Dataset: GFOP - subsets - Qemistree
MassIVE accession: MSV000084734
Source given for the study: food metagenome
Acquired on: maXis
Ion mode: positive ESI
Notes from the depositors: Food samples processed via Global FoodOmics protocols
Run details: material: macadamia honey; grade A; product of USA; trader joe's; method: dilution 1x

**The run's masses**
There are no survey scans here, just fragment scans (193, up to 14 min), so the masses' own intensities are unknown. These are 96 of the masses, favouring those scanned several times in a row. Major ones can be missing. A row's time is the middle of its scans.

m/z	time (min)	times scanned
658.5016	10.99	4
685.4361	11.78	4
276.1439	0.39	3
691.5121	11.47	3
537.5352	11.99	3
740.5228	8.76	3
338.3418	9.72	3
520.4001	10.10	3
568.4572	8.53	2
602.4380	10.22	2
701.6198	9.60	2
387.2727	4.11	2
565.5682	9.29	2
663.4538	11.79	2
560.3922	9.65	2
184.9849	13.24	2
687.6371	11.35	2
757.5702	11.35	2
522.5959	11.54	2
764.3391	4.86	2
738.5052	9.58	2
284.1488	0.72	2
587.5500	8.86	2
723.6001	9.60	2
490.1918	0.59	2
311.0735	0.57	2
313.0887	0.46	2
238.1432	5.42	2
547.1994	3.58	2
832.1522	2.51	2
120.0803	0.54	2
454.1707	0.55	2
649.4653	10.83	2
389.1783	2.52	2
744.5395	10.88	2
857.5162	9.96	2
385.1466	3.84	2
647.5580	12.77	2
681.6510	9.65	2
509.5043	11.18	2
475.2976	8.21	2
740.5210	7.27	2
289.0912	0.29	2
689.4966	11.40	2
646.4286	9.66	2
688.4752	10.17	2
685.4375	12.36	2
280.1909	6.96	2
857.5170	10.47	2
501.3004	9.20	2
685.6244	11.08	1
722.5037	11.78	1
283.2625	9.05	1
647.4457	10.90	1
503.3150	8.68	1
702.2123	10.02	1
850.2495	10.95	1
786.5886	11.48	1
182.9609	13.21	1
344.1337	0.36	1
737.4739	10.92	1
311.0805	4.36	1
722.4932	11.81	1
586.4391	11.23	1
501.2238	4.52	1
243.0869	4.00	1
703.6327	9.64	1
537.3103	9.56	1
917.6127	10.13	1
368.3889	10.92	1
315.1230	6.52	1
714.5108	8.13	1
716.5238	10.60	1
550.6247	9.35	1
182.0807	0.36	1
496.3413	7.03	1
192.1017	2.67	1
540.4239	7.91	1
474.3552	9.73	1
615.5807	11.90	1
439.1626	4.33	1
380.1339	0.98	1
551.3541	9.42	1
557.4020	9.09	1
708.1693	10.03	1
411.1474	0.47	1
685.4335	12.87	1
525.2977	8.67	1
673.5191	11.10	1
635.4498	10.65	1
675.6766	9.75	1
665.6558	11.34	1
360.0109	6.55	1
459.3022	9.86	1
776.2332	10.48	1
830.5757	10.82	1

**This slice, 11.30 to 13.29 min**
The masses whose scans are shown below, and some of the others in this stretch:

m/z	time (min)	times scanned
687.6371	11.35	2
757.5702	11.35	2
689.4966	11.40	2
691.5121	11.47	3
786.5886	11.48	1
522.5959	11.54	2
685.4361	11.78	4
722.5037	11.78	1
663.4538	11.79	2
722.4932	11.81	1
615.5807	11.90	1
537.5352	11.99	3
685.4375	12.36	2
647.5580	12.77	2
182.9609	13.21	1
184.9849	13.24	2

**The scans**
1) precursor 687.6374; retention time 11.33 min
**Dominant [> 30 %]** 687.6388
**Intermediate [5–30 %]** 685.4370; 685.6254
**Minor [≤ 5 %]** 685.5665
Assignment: Composition C42H84N2NaO3+; not identified further. This ion alone may not settle the call.

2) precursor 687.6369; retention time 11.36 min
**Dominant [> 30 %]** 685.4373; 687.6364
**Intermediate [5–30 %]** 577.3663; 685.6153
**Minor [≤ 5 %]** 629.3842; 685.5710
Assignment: Composition C42H84N2NaO3+; not identified further. This ion alone may not settle the call.

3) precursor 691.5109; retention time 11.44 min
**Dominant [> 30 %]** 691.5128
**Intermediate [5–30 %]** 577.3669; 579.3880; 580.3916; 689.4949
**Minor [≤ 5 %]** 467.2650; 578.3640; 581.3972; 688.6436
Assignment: Formula candidates: C39H72NaO8+ 0.11. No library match.

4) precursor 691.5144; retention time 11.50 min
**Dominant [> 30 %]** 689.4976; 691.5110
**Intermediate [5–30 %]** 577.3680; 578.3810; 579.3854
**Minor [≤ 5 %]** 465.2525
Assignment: Formula candidates: C39H72NaO8+ 0.09. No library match.

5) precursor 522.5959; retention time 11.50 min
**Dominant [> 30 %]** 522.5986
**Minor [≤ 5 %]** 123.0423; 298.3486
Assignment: Tentative composition C36H76N+. This scan alone may not settle the call.

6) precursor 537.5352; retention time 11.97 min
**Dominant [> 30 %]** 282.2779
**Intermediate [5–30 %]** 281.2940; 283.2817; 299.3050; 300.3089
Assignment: Tentatively N-[2-(hexadecanoylamino)ethyl]hexadecanamide, CCCCCCCCCCCCCCCC(=O)NCCNC(=O)CCCCCCCCCCCCCCC or a related isomer (C34H68N2O2, [M+H]+). (p = 0.68). Likely class: Fatty Acyls.
Fragment ions:
m/z 299.3050 C18H39N2O+
m/z 282.2779 C18H36NO+
m/z 281.2940 C18H37N2+

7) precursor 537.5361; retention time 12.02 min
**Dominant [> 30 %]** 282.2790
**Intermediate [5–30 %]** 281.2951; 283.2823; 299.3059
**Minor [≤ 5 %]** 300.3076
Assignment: Tentatively N-[2-(hexadecanoylamino)ethyl]hexadecanamide, CCCCCCCCCCCCCCCC(=O)NCCNC(=O)CCCCCCCCCCCCCCC or a related isomer (C34H68N2O2, [M+H]+). (p = 0.68). Likely class: Fatty Acyls.
Fragment ions:
m/z 299.3059 C18H39N2O+
m/z 282.2790 C18H36NO+
m/z 281.2951 C18H37N2+

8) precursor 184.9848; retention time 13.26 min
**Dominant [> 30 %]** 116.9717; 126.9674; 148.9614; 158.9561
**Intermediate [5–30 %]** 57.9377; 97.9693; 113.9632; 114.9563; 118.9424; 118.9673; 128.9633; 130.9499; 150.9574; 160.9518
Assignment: Likely inorganic or metal-containing ion. (p = 0.80)

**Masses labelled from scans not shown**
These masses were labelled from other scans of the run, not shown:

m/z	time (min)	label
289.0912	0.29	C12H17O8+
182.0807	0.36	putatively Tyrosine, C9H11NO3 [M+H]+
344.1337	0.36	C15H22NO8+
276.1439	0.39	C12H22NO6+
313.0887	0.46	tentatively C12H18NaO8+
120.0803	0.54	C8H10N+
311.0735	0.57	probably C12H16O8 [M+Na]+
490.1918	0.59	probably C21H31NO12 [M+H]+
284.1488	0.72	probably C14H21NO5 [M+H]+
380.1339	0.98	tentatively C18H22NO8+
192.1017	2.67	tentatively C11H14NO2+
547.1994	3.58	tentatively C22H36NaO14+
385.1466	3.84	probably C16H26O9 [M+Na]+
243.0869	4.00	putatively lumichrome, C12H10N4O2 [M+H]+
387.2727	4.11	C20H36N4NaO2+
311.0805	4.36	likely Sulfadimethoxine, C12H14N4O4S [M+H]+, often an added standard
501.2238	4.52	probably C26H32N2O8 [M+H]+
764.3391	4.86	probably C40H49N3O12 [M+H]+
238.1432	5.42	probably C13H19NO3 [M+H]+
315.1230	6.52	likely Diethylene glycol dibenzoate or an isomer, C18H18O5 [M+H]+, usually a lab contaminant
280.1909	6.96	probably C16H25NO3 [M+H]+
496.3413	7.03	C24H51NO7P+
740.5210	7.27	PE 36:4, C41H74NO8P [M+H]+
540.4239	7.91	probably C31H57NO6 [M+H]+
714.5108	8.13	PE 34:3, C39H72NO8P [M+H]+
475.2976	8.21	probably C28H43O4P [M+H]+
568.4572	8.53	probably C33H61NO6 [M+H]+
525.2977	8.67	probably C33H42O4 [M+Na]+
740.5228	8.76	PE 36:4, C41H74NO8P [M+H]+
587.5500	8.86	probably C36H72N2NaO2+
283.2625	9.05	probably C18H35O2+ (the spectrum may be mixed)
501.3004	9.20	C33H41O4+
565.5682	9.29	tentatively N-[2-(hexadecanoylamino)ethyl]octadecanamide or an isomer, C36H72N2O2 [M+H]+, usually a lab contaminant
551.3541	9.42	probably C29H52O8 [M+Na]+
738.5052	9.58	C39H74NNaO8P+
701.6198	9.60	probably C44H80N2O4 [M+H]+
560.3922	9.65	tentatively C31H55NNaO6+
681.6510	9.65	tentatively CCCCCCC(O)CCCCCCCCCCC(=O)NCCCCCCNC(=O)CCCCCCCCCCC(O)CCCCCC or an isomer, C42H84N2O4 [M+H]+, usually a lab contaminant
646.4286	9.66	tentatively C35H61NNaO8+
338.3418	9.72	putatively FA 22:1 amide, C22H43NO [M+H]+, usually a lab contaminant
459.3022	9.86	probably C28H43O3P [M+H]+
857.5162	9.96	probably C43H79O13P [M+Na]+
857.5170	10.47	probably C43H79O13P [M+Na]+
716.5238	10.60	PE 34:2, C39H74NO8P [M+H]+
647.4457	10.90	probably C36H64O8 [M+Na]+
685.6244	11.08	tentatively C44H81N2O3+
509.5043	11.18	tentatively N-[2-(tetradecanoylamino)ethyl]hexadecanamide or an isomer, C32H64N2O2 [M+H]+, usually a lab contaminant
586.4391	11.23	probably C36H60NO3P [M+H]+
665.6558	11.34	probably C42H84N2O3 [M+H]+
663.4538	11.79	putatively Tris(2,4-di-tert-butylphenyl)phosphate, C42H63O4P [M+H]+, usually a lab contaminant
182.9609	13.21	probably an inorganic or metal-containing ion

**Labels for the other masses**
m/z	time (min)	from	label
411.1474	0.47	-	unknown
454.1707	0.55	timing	probably [M+H-2H2O]+ of the molecule that gives 490.1918 (C21H31NO12)
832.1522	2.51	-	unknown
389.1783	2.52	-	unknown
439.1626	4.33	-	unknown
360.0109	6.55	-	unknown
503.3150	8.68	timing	probably [M+H]+ of the molecule that gives 525.2977 (C33H42O4)
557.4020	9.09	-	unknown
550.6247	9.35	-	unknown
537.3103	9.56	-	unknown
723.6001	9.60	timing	probably [M+Na]+ of the molecule that gives 701.6198 (C44H80N2O4)
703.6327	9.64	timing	probably [M+Na]+ of the molecule that gives 681.6510 (C42H84N2O4), usually a lab contaminant
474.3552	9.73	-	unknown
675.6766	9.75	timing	probably [2M+H]+ of the molecule that gives 338.3418 (putatively FA 22:1 amide), usually a lab contaminant
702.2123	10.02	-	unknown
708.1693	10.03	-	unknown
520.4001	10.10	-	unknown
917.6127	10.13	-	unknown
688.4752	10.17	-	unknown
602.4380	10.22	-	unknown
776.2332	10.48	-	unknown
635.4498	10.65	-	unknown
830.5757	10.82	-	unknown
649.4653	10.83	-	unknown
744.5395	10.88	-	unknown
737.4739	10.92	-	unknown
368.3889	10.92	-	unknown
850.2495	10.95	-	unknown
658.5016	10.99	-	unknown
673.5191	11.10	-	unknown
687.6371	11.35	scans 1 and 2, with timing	probably [M+Na]+ of the molecule that gives 665.6558 (C42H84N2O3)
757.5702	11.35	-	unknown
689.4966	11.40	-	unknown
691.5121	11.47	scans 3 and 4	unknown
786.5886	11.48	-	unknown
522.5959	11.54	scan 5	tentatively C36H76N+
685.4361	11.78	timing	probably [M+Na]+ of the molecule that gives 663.4538 (putatively Tris(2,4-di-tert-butylphenyl)phosphate), usually a lab contaminant
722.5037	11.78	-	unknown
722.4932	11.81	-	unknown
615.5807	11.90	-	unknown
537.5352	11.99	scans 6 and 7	tentatively N-[2-(hexadecanoylamino)ethyl]hexadecanamide or an isomer, C34H68N2O2 [M+H]+, usually a lab contaminant
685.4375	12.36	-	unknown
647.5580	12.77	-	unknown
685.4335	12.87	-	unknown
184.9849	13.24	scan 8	probably an inorganic or metal-containing ion

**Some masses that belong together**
- At 0.59 min, 2 masses probably come from one molecule, C21H31NO12: 490.1918 [M+H]+ and 454.1707 [M+H-2H2O]+.
- At 8.67 min, 2 masses probably come from one molecule, C33H42O4: 525.2977 [M+Na]+ and 503.3150 [M+H]+.
- At 9.60 min, 2 masses probably come from one molecule, C44H80N2O4: 701.6198 [M+H]+ and 723.6001 [M+Na]+.
- At 9.65 min, 2 masses probably come from one molecule, tentatively CCCCCCC(O)CCCCCCCCCCC(=O)NCCCCCCNC(=O)CCCCCCCCCCC(O)CCCCCC or an isomer (C42H84N2O4), usually a lab contaminant: 681.6510 [M+H]+ and 703.6327 [M+Na]+.
- At 9.72 min, 2 masses probably come from one molecule, putatively FA 22:1 amide (C22H43NO), usually a lab contaminant: 338.3418 [M+H]+ and 675.6766 [2M+H]+.
- At 11.34 min, 2 masses probably come from one molecule, C42H84N2O3: 665.6558 [M+H]+ and 687.6371 [M+Na]+.
- At 11.79 min, 2 masses probably come from one molecule, putatively Tris(2,4-di-tert-butylphenyl)phosphate (C42H63O4P), usually a lab contaminant: 663.4538 [M+H]+ and 685.4361 [M+Na]+.